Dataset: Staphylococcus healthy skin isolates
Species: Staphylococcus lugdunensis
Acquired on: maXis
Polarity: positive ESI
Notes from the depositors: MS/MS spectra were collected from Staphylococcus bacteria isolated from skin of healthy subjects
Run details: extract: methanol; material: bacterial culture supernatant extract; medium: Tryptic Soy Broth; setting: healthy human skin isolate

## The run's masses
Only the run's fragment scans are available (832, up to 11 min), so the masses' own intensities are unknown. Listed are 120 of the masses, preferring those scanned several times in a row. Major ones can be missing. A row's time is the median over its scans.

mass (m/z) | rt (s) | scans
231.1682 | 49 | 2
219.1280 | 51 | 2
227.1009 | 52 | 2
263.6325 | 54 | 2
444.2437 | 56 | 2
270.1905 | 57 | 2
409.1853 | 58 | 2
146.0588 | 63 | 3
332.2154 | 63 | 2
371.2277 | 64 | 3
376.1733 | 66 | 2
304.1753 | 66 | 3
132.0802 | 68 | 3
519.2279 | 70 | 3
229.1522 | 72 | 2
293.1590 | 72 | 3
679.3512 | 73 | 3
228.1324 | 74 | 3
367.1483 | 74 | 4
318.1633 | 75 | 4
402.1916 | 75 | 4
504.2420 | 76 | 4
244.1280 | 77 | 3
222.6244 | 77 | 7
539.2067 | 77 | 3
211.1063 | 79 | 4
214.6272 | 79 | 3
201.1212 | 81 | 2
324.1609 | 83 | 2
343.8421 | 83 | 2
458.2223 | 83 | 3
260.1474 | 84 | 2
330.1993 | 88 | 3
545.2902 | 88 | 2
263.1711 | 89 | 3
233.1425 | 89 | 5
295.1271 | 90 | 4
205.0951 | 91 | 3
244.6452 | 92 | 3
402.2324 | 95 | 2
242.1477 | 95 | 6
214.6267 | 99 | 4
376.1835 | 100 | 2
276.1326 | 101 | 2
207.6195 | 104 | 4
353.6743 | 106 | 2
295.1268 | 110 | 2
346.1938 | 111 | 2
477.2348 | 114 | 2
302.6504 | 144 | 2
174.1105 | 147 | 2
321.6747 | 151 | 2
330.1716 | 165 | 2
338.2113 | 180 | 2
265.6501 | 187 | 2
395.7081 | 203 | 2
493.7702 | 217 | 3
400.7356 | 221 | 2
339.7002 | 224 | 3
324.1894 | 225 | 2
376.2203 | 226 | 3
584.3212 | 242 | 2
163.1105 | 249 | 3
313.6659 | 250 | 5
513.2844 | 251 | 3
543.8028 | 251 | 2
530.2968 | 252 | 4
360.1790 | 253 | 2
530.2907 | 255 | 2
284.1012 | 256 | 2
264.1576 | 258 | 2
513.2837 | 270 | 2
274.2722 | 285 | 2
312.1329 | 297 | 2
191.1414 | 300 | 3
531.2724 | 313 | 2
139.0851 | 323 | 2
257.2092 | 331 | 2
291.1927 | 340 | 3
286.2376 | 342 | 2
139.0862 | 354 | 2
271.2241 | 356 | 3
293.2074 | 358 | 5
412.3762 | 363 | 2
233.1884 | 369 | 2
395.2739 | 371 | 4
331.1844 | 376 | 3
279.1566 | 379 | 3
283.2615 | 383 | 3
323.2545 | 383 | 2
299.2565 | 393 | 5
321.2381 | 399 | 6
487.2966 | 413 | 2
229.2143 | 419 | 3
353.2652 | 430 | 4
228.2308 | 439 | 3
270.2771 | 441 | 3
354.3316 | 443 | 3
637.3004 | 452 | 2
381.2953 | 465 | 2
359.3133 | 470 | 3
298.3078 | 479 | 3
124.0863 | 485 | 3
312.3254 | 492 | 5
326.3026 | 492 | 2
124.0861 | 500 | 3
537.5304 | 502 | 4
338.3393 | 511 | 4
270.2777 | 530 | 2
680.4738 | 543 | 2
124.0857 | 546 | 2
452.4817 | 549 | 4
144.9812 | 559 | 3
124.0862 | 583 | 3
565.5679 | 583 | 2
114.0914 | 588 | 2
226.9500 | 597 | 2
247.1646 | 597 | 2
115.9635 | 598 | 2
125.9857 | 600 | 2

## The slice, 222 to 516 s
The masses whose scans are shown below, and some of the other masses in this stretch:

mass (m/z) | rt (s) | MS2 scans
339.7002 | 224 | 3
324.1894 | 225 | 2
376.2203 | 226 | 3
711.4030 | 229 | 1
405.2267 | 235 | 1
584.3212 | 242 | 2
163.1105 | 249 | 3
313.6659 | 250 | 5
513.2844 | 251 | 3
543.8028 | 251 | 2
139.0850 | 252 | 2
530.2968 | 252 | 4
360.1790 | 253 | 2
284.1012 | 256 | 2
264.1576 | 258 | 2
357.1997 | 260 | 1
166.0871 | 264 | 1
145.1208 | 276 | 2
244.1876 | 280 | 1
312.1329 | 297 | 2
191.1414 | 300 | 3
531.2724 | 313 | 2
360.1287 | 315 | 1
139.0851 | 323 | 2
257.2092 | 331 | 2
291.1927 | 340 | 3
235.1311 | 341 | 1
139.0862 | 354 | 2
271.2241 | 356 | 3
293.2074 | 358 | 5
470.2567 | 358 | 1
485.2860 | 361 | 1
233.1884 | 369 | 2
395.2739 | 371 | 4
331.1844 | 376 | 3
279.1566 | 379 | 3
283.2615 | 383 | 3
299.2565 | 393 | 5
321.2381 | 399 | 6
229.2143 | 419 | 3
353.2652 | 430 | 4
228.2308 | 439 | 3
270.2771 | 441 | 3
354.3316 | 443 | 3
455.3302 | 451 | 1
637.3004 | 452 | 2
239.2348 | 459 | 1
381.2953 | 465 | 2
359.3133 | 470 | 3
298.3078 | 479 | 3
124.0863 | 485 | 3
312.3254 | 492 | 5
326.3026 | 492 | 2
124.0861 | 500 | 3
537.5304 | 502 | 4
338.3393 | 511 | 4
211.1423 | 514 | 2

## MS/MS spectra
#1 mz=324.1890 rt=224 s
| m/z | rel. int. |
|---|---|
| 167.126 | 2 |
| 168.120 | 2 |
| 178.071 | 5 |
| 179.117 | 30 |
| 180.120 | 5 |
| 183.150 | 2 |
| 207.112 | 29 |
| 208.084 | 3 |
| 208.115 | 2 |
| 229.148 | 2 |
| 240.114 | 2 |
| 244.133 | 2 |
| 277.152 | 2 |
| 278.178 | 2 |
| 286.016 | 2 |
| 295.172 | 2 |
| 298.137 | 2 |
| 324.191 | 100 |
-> C16H26N3O4+; most likely C16H25N3O4 as [M+H]+. No structure assigned. A better scan would help confirm this.
Peak formulas, by exact mass: m/z 324.191 precursor | m/z 277.152 C15H21N2O3+ | m/z 244.133 C15H18NO2+ | m/z 240.114 C14H14N3O+ | m/z 207.112 C11H15N2O2+ | m/z 183.150 C10H19N2O+ | m/z 179.117 C10H15N2O+

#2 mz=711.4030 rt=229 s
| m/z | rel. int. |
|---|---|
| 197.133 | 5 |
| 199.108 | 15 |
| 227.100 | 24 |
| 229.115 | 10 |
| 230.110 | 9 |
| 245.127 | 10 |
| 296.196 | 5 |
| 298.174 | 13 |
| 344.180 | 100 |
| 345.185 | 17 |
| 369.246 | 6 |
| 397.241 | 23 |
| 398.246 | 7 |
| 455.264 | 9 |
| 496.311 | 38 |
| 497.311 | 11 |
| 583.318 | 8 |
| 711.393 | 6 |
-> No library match. No confident formula.

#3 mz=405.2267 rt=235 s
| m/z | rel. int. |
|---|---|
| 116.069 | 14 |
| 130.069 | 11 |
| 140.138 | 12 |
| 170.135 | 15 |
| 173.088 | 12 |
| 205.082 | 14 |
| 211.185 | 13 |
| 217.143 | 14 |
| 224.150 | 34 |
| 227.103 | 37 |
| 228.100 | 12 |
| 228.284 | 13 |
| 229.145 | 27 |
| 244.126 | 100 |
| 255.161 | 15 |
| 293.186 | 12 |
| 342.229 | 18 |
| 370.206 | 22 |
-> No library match. No confident formula. Fragments with one fitting formula: 116.069 C5H10NO2+.

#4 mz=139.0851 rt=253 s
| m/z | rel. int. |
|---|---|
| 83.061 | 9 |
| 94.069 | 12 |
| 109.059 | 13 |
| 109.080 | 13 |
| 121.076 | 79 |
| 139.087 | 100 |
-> C7H11N2O+; most likely C7H10N2O as [M+H]+. No structure assigned.
Chance of each structure for C7H10N2O [M+H]+: (5-ethenyl-1-methylimidazol-2-yl)methanol, C=Cc1cnc(CO)n1C, p=0.28 | (2-prop-1-en-2-yl-1H-imidazol-5-yl)methanol, C=C(C)c1ncc(CO)[nH]1, p=0.11 | (3,5-diaminophenyl)methanol, Nc1cc(N)cc(CO)c1, p=0.06 | (5,6-dimethylpyrimidin-4-yl)methanol, Cc1ncnc(CO)c1C, p=0.04 | other, p=0.51
Peak formulas, by exact mass: m/z 139.087 precursor | m/z 121.076 C7H9N2+ | m/z 83.061 C4H7N2+

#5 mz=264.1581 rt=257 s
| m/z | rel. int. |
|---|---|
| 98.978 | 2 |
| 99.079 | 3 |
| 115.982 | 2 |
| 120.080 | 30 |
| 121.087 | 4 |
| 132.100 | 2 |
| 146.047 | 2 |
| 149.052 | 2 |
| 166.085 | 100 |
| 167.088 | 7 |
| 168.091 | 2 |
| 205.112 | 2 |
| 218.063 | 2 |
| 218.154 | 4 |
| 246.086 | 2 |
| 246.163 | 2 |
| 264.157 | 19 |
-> Level 3: C15H21NO3 | [M+H]+ | Phe-C6:0 or isomer | CCCCCC(=O)NC(Cc1ccccc1)C(=O)O.
Peak formulas, by exact mass: m/z 264.157 precursor | m/z 218.154 C14H20NO+ | m/z 166.085 C9H12NO2+ | m/z 121.087 C5H13O3+ | m/z 120.080 C8H10N+ | m/z 99.079 C6H11O+

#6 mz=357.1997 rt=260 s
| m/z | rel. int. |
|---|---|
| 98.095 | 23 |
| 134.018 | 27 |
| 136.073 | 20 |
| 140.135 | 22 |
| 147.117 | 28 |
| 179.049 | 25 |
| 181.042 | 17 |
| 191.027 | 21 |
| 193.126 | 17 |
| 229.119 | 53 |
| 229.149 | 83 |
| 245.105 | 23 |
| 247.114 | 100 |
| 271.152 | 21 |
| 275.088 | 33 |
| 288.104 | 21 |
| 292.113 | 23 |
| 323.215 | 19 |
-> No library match. No confident formula. Neutral losses: H2S to 323.215. Fragments with one fitting formula: 98.095 C6H12N+.

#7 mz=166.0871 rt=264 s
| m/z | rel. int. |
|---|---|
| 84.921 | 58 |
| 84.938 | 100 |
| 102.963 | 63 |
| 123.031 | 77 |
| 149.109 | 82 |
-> Best ion formula, uncertain: C9H12NO2+. Some main peaks are unassigned, so the spectrum may be mixed.

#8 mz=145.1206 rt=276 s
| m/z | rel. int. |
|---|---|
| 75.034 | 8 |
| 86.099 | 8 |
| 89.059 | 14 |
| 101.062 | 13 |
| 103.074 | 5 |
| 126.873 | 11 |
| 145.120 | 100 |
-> Best ion formula, uncertain: C8H17O2+.

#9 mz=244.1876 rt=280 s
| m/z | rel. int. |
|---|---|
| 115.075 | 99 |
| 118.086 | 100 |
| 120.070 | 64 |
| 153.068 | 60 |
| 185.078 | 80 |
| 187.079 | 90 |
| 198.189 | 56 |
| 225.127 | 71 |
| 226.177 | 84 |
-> Best ion formula, uncertain: C13H26NO3+. A better scan would help confirm this.

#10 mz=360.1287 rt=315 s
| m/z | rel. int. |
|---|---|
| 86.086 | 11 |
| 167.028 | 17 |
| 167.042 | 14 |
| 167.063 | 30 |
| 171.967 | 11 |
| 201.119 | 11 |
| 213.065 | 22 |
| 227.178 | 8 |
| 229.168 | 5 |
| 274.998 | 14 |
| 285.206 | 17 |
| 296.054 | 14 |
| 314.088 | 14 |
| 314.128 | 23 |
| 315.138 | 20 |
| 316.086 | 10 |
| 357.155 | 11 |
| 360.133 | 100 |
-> Ion formula C21H18N3O3+; adduct and structure open. A better scan would help confirm this.

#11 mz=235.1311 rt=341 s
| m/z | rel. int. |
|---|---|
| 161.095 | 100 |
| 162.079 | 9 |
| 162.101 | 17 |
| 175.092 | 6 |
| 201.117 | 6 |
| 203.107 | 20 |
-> C14H19O3+; most likely C14H18O3 as [M+H]+. No structure assigned.
Peak formulas, by exact mass: m/z 203.107 C13H15O2+ | m/z 161.095 C11H13O+

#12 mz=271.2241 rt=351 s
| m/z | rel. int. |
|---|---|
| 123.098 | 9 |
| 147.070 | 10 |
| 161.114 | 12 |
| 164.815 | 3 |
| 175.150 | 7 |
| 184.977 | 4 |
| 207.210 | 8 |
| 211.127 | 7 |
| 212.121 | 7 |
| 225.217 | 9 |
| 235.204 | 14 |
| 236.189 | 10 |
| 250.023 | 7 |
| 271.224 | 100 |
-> Best ion formula, uncertain: C16H31O3+. A better scan would help confirm this.

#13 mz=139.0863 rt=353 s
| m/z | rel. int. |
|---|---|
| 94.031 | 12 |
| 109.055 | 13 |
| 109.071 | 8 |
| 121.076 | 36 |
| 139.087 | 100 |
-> C7H11N2O+; most likely C7H10N2O as [M+H]+. No structure assigned.
Chance of each structure for C7H10N2O [M+H]+: 5,6-diaminobicyclo[2.2.1]hepta-2,4-dien-1-ol, NC1=C2C=CC(O)(C2)C1N, p=0.28 | [2-(methylamino)-3-pyridinyl]methanol, CNc1ncccc1CO, p=0.10 | 3-(2-methyl-1H-imidazol-5-yl)prop-2-en-1-ol, Cc1ncc(C=CCO)[nH]1, p=0.07 | other, p=0.55
Peak formulas, by exact mass: m/z 139.087 precursor | m/z 121.076 C7H9N2+

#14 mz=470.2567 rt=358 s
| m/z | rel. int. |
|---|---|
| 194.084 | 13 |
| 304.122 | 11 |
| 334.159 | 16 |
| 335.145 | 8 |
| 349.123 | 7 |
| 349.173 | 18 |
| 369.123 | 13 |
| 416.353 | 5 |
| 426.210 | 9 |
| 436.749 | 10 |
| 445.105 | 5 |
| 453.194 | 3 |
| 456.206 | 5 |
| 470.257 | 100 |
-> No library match. Tentative formulas, best first: C24H40NO6S+ 0.08.

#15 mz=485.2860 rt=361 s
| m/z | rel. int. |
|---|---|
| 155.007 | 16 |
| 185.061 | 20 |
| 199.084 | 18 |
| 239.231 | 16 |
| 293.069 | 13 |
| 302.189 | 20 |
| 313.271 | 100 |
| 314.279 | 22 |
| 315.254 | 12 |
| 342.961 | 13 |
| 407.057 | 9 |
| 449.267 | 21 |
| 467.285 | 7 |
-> Probably LPG 16:0, C22H45O9P, as [M+H]+.
Peak formulas, by exact mass: m/z 449.267 C22H42O7P+ | m/z 315.254 C18H35O4+ | m/z 313.271 C19H37O3+ | m/z 185.061 C12H9O2+

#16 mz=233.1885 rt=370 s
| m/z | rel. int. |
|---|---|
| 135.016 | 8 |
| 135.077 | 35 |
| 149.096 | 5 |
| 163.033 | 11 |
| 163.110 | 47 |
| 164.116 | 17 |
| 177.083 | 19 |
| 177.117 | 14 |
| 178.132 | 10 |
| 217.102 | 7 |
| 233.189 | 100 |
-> Ion formula C16H25O+; adduct and structure open. A better scan would help confirm this.

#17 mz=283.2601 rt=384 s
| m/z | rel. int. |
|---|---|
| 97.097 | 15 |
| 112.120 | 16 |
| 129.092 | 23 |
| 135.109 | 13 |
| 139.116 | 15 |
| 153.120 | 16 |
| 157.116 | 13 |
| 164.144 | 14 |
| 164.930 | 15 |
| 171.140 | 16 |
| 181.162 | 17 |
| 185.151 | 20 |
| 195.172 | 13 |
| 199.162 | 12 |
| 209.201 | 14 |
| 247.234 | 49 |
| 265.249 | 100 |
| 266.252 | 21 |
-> Ion formula C18H35O2+; adduct and structure open. A better scan would help confirm this. Some main peaks are unassigned, so the spectrum may be mixed.

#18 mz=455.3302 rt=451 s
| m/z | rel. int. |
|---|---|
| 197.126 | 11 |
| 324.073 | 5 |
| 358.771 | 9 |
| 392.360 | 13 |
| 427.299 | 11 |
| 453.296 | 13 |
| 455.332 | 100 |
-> Best ion formula, uncertain: C24H48NaO6+. This ion alone may not settle the call.

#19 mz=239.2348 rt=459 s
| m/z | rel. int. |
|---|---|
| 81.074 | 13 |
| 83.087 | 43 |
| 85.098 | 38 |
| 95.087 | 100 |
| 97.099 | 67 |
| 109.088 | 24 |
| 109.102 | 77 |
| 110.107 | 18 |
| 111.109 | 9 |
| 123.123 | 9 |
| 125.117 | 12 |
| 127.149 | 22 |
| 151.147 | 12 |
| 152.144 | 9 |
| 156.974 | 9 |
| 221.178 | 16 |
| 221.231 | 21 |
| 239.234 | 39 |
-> Best ion formula, uncertain: C16H31O+.
Chance of each structure for C16H30O [M+H]+: 13-Methylpentadec-8-en-2-one, CCC(C)CCCC=CCCCCCC(C)=O, p=0.14 | Hexadec-8-en-2-one, CCCCCCCC=CCCCCCC(C)=O, p=0.08 | other, p=0.78
Peak formulas, by exact mass: m/z 239.234 precursor | m/z 151.147 C11H19+ | m/z 127.149 C9H19+ | m/z 109.102 C8H13+ | m/z 97.099 C7H13+ | m/z 95.087 C7H11+ | m/z 83.087 C6H11+

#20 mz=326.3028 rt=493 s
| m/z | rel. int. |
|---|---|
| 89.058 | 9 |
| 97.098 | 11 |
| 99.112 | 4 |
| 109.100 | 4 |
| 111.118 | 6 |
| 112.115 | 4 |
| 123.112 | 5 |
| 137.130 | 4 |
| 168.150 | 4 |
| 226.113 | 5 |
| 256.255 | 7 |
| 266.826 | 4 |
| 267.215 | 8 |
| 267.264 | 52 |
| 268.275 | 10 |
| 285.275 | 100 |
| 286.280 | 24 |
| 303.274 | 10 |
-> Ion formula C20H40NO2+; adduct and structure open. A better scan would help confirm this.
Peak formulas, by exact mass: m/z 285.275 C18H37O2+ | m/z 111.118 C8H15+

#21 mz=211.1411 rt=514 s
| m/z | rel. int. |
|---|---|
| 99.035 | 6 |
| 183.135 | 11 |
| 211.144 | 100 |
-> Best ion formula, uncertain: C11H19N2O2+. A better scan would help confirm this.

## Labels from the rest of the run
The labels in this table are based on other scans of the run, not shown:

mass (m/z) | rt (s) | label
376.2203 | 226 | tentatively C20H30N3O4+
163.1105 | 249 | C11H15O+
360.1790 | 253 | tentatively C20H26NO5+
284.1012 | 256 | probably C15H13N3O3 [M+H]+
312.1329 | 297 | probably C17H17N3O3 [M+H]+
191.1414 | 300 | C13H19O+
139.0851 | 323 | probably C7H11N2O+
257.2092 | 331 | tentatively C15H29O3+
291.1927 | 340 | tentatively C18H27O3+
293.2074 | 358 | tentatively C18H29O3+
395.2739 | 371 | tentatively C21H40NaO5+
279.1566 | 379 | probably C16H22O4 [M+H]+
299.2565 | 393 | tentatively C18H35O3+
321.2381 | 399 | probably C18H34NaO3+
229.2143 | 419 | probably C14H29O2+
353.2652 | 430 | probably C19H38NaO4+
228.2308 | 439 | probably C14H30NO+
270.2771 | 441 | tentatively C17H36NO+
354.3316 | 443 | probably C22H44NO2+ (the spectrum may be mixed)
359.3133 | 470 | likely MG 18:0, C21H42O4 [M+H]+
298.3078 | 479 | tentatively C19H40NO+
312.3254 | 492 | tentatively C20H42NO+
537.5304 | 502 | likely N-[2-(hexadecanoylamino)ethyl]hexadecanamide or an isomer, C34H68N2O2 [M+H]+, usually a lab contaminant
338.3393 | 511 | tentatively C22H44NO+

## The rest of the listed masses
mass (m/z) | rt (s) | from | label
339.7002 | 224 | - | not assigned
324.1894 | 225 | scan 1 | probably C16H25N3O4 [M+H]+
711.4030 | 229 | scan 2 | not assigned
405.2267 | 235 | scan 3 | not assigned
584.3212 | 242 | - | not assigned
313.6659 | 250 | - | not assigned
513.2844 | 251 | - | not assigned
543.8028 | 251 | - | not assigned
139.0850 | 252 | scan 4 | probably C7H10N2O [M+H]+
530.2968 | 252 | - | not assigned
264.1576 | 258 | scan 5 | tentatively Phe-C6:0 or an isomer, C15H21NO3 [M+H]+
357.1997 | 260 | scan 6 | not assigned
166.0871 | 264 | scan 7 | tentatively C9H12NO2+ (the spectrum may be mixed)
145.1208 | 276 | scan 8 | tentatively C8H17O2+
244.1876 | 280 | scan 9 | tentatively C13H26NO3+
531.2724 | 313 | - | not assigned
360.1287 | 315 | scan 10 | probably C21H18N3O3+
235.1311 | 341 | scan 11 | probably C14H18O3 [M+H]+
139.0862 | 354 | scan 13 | probably C7H10N2O [M+H]+
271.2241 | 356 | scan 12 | tentatively C16H31O3+
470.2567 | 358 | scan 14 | not assigned
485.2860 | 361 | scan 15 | likely LPG 16:0, C22H45O9P [M+H]+
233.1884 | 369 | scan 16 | probably C16H25O+
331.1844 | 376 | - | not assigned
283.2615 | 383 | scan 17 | probably C18H35O2+ (the spectrum may be mixed)
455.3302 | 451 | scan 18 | tentatively C24H48NaO6+
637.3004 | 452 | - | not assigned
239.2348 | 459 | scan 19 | tentatively C16H31O+
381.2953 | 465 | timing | probably [M+Na]+ of the molecule that gives 359.3133 (likely MG 18:0)
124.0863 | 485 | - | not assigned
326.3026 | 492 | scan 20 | probably C20H40NO2+
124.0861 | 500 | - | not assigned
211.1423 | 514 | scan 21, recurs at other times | tentatively C11H19N2O2+ (perhaps background, or a peak's tail)

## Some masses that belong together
- At 470 s, 2 masses probably come from one molecule, likely MG 18:0 (C21H42O4): 359.3133 [M+H]+ and 381.2953 [M+Na]+.